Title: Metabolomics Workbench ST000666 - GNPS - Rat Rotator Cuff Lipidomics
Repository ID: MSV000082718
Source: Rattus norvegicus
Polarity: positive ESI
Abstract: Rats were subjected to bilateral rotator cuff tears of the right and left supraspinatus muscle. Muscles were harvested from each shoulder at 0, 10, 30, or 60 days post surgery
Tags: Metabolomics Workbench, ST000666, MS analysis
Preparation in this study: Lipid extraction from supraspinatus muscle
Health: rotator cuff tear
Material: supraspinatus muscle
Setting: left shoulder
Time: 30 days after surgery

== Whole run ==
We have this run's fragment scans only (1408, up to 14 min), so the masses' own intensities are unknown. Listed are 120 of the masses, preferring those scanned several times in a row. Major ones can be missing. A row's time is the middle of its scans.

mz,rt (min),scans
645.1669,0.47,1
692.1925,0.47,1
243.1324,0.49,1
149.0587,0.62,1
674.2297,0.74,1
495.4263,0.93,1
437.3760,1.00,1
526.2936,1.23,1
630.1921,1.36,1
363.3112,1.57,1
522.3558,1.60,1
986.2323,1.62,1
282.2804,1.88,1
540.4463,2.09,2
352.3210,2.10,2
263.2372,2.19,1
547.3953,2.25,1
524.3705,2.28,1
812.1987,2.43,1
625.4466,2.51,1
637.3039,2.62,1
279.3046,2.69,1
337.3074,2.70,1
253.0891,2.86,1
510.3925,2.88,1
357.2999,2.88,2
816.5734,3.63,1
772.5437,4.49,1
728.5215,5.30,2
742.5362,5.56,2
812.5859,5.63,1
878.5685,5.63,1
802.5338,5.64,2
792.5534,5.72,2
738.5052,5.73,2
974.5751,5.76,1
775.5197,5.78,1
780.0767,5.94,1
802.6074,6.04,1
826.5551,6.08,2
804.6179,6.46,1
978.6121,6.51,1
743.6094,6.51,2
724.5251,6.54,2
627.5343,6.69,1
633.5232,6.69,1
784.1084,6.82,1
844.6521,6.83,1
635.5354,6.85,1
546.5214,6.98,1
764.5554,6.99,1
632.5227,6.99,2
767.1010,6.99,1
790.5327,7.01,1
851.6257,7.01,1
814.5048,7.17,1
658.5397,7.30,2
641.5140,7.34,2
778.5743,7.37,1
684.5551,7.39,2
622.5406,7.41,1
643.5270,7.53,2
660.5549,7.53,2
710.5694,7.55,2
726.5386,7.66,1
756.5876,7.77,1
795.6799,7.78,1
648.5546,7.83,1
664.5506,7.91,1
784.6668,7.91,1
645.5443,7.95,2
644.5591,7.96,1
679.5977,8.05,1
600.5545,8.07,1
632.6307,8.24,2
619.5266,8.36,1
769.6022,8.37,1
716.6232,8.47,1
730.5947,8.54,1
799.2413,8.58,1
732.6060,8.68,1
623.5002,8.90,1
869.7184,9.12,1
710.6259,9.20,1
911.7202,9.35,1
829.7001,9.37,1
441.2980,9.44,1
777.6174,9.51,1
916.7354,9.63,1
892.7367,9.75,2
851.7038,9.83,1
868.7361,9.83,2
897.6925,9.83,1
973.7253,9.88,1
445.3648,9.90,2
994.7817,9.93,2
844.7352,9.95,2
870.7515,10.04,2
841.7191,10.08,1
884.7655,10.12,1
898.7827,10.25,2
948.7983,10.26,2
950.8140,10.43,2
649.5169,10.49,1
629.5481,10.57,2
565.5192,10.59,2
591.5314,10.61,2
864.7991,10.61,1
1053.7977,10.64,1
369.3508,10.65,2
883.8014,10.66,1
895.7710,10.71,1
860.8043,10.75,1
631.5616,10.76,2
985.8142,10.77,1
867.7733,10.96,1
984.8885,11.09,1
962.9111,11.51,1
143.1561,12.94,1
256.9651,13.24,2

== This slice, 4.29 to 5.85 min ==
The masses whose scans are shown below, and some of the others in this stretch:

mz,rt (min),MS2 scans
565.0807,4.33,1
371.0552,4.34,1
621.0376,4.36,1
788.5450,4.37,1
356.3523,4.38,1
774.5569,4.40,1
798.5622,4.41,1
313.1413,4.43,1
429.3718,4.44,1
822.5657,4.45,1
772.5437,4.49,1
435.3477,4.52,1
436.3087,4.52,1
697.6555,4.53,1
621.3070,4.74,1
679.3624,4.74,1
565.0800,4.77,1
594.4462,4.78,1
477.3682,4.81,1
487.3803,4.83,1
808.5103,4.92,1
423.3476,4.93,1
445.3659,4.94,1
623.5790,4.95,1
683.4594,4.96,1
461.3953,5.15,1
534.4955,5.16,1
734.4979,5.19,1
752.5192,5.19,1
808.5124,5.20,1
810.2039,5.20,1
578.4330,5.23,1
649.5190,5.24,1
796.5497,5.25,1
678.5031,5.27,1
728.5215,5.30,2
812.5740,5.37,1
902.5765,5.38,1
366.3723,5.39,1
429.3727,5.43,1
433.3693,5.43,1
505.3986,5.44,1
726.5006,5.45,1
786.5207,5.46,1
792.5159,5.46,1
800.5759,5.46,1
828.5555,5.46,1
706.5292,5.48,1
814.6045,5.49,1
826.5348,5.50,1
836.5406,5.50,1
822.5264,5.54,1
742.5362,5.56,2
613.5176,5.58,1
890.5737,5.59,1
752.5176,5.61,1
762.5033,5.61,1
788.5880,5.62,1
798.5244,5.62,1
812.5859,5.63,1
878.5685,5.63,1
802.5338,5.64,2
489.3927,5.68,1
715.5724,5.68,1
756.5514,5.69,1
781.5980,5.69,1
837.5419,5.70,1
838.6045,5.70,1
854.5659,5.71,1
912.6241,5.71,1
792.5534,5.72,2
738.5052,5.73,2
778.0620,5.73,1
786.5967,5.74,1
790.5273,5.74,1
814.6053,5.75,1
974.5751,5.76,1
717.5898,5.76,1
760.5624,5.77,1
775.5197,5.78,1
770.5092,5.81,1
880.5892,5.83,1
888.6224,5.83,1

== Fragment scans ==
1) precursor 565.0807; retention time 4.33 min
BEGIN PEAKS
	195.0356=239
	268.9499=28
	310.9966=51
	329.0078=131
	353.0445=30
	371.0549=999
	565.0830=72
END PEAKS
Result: Formula candidates: C16H27N2O16P2+ 0.08. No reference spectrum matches.

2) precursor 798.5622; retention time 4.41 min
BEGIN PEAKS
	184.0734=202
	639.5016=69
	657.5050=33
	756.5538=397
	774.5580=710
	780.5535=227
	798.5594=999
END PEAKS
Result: Precursor loses H2O to 780.5535, C2H2O to 756.5538. No confident formula. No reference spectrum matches.

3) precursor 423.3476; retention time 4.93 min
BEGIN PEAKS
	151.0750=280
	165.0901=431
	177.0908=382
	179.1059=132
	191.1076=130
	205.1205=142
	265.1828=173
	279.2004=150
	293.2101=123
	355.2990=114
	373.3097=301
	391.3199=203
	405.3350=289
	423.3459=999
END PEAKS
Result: Best ion formula, uncertain: C26H47O4+.
Annotated peaks: 151.0750 C9H11O2+; 177.0908 C11H13O2+; 179.1059 C11H15O2+; 191.1076 C12H15O2+; 293.2101 C18H29O3+; 355.2990 C25H39O+; 373.3097 C25H41O2+; 391.3199 C25H43O3+; 405.3350 C26H45O3+; 423.3459 precursor

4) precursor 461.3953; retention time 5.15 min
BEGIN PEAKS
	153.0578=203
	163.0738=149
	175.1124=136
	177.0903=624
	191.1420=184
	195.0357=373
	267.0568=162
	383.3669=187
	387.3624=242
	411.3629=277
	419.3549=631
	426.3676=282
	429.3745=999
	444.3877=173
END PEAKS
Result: Best ion formula, uncertain: C30H53O3+. A better scan would help confirm this.
Annotated peaks: 175.1124 C12H15O+; 177.0903 C11H13O2+; 383.3669 C28H47+; 387.3624 C27H47O+; 411.3629 C29H47O+; 419.3549 C27H47O3+; 429.3745 C29H49O2+
Chance of each structure for C30H52O3 [M+H]+: COC1Cc2c(C)c(O)c(C)c(C)c2OC1(C)CCCC(C)CCCC(C)CCCC(C)C, p=6%; COC(C)(CCCC(C)CCCC(C)CCCC(C)C)CCC1=C(C)C(=O)C(C)=C(C)C1=O, p=6%; COCc1c(C)c(C)c(O)c2c1OC(C)(CCCC(C)CCCC(C)CCCC(C)C)CC2, p=5%; COC12OC(C)(CCCC(C)CCCC(C)CCCC(C)C)CCC1=C(C)C(=O)C(C)=C2C, p=5%; COCc1c(C)c2c(c(C)c1O)CCC(C)(CCCC(C)CCCC(C)CCCC(C)C)O2, p=3%; not listed, p=75%

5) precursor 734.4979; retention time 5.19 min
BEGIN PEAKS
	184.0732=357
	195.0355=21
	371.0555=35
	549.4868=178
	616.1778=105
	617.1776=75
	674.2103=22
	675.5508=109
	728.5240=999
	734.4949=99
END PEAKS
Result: Best ion formula, uncertain: C38H73NO10P+. A better scan would help confirm this. Some main peaks are unassigned, so the spectrum may be mixed.

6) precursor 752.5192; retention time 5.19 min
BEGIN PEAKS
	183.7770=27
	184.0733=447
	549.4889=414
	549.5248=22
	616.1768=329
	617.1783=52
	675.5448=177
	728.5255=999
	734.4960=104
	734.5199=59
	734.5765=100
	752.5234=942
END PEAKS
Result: Best ion formula, uncertain: C42H75NO8P+.

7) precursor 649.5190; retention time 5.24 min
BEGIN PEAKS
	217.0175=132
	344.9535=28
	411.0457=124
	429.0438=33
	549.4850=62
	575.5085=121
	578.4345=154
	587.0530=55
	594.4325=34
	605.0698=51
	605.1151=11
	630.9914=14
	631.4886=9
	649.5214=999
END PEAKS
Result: Best ion formula, uncertain: C43H69O4+. A better scan would help confirm this.

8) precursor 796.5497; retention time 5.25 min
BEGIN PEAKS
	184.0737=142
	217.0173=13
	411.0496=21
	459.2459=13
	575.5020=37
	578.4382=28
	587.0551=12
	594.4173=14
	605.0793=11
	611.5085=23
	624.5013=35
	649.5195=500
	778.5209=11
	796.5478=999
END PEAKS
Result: Best ion formula, uncertain: C44H79NO9P+. A better scan would help confirm this.
Annotated peaks: 184.0737 C5H15NO4P+; 575.5020 C37H67O4+; 796.5478 precursor

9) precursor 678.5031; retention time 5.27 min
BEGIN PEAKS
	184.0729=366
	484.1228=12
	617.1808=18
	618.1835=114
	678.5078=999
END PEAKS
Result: A weak lead: PC 28:0, C36H72NO8P, [M+H]+.
Annotated peaks: 184.0729 C5H15NO4P+; 678.5078 precursor

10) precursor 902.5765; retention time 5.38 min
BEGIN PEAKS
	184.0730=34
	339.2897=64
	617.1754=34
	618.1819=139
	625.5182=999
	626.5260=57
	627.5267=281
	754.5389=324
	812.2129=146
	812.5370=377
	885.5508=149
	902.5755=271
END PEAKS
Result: Best ion formula, uncertain: C47H85NO13P+. Likely class: Glycerophospholipids. A better scan would help confirm this.
Annotated peaks: 339.2897 C21H39O3+; 626.5260 C37H73NO4P+; 754.5389 C42H77NO8P+; 812.5370 C47H74NO10+; 885.5508 C47H82O13P+; 902.5755 precursor

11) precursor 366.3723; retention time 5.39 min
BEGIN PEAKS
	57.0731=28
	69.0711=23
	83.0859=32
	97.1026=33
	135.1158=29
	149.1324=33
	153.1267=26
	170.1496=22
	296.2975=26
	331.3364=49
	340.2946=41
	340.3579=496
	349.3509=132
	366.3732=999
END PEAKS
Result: Probably FA 24:1 amide, C24H47NO, as [M+H]+. A better scan would help confirm this.
Annotated peaks: 83.0859 C6H11+; 149.1324 C11H17+; 153.1267 C10H17O+; 331.3364 C24H43+; 340.3579 C22H46NO+; 366.3732 precursor

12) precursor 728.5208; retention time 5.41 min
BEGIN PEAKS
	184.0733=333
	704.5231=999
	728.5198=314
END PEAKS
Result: Best ion formula, uncertain: C40H75NO8P+.

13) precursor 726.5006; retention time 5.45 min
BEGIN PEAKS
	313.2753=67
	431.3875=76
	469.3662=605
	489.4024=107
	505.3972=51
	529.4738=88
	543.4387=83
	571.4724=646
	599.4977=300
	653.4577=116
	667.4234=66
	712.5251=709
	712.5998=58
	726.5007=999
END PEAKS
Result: Best ion formula, uncertain: C38H74NNaO8P+. Likely class: Glycerophospholipids. A better scan would help confirm this.
Annotated peaks: 313.2753 C19H37O3+; 653.4577 C37H66O7P+; 726.5007 precursor

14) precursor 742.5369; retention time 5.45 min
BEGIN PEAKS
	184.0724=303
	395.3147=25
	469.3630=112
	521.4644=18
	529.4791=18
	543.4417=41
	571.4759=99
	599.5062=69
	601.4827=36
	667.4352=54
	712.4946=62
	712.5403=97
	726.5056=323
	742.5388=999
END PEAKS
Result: Best ion formula, uncertain: C41H77NO8P+.
Annotated peaks: 184.0724 C5H15NO4P+; 395.3147 C24H43O4+; 469.3630 C24H54O6P+; 529.4791 C39H61+; 543.4417 C35H59O4+; 599.5062 C39H67O4+; 601.4827 C38H65O5+; 712.4946 C39H71NO8P+; 726.5056 C40H73NO8P+; 742.5388 precursor

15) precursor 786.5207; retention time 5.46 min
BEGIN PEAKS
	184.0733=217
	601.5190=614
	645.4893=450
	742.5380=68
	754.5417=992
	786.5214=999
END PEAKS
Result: Best ion formula, uncertain: C40H78NNaO10P+. Another ion of the same compound would help confirm this.
Annotated peaks: 742.5380 C39H78NNaO8P+; 786.5214 precursor

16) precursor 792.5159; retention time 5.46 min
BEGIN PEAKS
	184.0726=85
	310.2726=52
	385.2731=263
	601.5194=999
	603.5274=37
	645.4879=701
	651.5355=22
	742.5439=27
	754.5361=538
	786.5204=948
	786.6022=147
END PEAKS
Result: Best ion formula, uncertain: C44H75NO9P+. Likely class: Glycerophospholipids. A better scan would help confirm this.
Annotated peaks: 184.0726 C5H15NO4P+; 310.2726 C19H36NO2+; 601.5194 C39H69O4+

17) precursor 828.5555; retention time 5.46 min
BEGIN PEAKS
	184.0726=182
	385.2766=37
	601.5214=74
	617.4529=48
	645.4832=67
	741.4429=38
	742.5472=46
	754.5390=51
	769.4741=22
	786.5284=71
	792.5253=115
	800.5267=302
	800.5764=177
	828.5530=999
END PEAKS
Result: Best ion formula, uncertain: C48H79NO8P+. A better scan would help confirm this.
Annotated peaks: 184.0726 C5H15NO4P+; 601.5214 C39H69O4+; 800.5267 C46H75NO8P+; 828.5530 precursor

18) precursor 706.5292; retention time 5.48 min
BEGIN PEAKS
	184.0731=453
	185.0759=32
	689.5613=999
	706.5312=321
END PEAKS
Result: Composition C38H75NO8P+; not identified further. The selected precursor is its M+2 isotope peak.

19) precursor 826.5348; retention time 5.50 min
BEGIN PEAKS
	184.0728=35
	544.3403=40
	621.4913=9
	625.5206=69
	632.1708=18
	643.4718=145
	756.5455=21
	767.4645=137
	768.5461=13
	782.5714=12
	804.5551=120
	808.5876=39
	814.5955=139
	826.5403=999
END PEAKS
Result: A weak lead: PC 38:7, C46H78NO8P, [M+Na]+. A better scan would help confirm this.
Annotated peaks: 767.4645 C43H69NaO8P+; 826.5403 precursor

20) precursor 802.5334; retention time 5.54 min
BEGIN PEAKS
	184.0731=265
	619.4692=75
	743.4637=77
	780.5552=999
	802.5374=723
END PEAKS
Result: Best ion formula, uncertain: C44H78NNaO8P+. Some main peaks are unassigned, so the spectrum may be mixed.

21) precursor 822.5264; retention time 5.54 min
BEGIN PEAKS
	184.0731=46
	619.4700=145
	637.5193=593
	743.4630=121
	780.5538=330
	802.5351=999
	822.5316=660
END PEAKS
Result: Lipid: PS 39:6 (C45H76NO10P, [M+H]+).
Annotated peaks: 743.4630 C43H68O8P+; 822.5316 precursor

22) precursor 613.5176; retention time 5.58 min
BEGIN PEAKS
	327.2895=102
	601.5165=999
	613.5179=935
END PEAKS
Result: Formula candidates: C40H69O4+ 0.63. Top candidate: [M+H]+ of C40H68O4. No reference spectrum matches.

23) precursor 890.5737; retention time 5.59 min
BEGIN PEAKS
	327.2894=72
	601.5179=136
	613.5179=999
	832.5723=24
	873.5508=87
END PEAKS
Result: Lipid: PI 37:4 (C46H81O13P, [M+NH4]+).
Annotated peaks: 327.2894 C20H39O3+; 601.5179 C39H69O4+; 613.5179 C40H69O4+; 873.5508 C46H82O13P+

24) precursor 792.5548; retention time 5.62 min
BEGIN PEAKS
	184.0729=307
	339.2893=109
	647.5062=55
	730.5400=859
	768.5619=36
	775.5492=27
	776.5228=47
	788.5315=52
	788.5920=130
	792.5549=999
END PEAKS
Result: Best ion formula, uncertain: C45H79NO8P+.

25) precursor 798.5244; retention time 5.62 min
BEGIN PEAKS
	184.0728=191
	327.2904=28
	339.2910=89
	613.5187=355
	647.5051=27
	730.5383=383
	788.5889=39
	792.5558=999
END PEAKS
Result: Level 3: PS 37:4 | C43H76NO10P | [M+H]+.
Annotated peaks: 339.2910 C21H39O3+; 613.5187 C40H69O4+

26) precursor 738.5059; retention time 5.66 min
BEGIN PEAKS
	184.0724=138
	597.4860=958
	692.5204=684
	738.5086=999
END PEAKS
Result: Best ion formula, uncertain: C41H73NO8P+.

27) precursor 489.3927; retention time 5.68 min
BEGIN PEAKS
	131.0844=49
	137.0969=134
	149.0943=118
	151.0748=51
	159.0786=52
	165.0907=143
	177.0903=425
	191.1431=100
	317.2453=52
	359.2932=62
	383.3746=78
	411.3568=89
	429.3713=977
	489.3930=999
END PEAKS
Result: Composition C31H53O4+; not identified further.
Annotated peaks: 137.0969 C9H13O+; 151.0748 C9H11O2+; 165.0907 C10H13O2+; 177.0903 C11H13O2+; 191.1431 C13H19O+; 359.2932 C24H39O2+; 429.3713 C29H49O2+; 489.3930 precursor

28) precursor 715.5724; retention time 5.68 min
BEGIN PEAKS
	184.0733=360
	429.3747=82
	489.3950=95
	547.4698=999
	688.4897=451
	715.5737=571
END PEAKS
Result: Best ion formula, uncertain: C40H80N2O6P+. A better scan would help confirm this.

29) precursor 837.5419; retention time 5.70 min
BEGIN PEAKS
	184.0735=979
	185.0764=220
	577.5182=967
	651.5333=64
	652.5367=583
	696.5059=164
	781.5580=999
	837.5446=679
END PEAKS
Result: Best ion formula, uncertain: C46H79NO10P+. The selected precursor is its M+1 isotope peak.

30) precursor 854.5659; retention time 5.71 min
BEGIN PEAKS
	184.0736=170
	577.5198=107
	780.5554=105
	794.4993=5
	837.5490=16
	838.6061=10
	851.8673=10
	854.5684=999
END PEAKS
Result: PC 42:10, C50H80NO8P, [M+H]+; phosphatidylcholine by its class-specific fragments.
Annotated peaks: 184.0736 C5H15NO4P+; 577.5198 C37H69O4+; 837.5490 C50H78O8P+; 854.5684 precursor

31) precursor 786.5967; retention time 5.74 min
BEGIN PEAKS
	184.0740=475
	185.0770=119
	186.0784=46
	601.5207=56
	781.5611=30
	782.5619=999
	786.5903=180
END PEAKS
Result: Composition C44H85NO8P+; not identified further. Some main peaks are unassigned, so the spectrum may be mixed.

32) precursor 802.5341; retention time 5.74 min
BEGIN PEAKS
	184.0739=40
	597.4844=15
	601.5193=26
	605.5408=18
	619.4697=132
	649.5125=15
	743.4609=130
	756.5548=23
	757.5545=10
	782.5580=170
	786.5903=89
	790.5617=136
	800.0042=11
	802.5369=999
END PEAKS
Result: Best ion formula, uncertain: C46H77NO8P+.

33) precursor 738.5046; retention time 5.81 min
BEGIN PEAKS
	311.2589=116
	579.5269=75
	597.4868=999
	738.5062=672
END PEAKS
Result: Fragments are those of a phosphatidylethanolamine. Mass fits PE 36:5, C41H72NO8P, as [M+H]+.
Annotated peaks: 311.2589 C19H35O3+; 738.5062 precursor

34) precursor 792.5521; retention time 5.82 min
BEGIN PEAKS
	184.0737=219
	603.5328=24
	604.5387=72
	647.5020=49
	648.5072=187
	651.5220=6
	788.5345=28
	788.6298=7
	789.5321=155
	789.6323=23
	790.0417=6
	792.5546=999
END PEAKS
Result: Best ion formula, uncertain: C45H79NO8P+. A better scan would help confirm this.
Annotated peaks: 184.0737 C5H15NO4P+; 603.5328 C39H71O4+; 792.5546 precursor

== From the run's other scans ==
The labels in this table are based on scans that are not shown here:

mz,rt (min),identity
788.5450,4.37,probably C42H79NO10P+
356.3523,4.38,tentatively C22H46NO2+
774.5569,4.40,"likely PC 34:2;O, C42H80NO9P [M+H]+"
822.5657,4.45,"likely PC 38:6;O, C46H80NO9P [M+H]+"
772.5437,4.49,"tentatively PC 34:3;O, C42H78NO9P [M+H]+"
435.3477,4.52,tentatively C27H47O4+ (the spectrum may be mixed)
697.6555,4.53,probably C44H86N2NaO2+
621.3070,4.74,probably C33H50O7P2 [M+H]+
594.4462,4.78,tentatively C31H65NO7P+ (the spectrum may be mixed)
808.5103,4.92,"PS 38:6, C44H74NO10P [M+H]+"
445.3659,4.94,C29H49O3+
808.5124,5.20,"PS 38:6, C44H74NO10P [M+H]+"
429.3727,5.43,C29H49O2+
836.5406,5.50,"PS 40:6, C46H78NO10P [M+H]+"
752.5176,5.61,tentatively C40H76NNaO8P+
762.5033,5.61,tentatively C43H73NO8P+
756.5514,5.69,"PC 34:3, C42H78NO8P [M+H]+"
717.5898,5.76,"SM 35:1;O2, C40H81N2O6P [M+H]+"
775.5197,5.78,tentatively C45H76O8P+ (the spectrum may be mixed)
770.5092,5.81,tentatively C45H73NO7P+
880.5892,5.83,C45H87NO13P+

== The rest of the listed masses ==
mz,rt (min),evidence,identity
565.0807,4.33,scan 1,unknown
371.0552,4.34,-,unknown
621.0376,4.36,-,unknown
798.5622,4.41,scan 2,unknown
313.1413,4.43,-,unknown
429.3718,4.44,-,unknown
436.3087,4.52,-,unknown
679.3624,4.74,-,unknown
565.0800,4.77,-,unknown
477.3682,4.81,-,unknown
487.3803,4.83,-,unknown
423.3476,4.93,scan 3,tentatively C26H47O4+
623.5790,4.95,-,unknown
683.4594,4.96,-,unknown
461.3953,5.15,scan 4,tentatively C30H53O3+
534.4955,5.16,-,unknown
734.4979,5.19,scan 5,tentatively C38H73NO10P+ (the spectrum may be mixed)
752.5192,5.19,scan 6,tentatively C42H75NO8P+
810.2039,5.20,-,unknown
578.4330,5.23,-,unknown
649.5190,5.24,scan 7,tentatively C43H69O4+
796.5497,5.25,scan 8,tentatively C44H79NO9P+
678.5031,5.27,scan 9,"tentatively PC 28:0, C36H72NO8P [M+H]+"
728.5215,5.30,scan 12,tentatively C40H75NO8P+
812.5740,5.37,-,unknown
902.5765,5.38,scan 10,tentatively C47H85NO13P+
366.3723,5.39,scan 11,"likely FA 24:1 amide, C24H47NO [M+H]+, usually a lab contaminant"
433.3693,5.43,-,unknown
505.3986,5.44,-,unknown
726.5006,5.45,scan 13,tentatively C38H74NNaO8P+
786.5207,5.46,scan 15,tentatively C40H78NNaO10P+
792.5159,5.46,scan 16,tentatively C44H75NO9P+
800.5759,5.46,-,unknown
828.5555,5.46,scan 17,tentatively C48H79NO8P+
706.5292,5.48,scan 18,perhaps an isotope peak of C38H75NO8P+
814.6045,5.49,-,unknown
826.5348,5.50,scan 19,"tentatively PC 38:7, C46H78NO8P [M+Na]+"
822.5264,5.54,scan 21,"PS 39:6, C45H76NO10P [M+H]+"
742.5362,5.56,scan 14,tentatively C41H77NO8P+
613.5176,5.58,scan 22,unknown
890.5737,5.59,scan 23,"PI 37:4, C46H81O13P [M+NH4]+"
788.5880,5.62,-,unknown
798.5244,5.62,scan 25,"PS 37:4, C43H76NO10P [M+H]+"
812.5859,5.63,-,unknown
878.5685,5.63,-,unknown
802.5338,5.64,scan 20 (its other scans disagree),tentatively C44H78NNaO8P+ (the spectrum may be mixed)
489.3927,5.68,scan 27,C31H53O4+
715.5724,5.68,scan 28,tentatively C40H80N2O6P+
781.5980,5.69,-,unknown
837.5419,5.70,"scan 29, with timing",probably [M+H-NH3]+ of the molecule that gives 854.5659 (PC 42:10)
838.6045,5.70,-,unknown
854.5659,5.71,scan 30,"PC 42:10, C50H80NO8P [M+H]+"
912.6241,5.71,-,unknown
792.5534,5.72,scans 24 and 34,tentatively C45H79NO8P+
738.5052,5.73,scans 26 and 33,"PE 36:5, C41H72NO8P [M+H]+"
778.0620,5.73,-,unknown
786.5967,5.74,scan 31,probably C44H85NO8P+ (the spectrum may be mixed)
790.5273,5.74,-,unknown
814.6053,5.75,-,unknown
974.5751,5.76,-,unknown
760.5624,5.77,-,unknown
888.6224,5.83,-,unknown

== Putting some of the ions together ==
- At 5.71 min, 2 masses probably come from one molecule, PC 42:10 (C50H80NO8P): 854.5659 [M+H]+ and 837.5419 [M+H-NH3]+.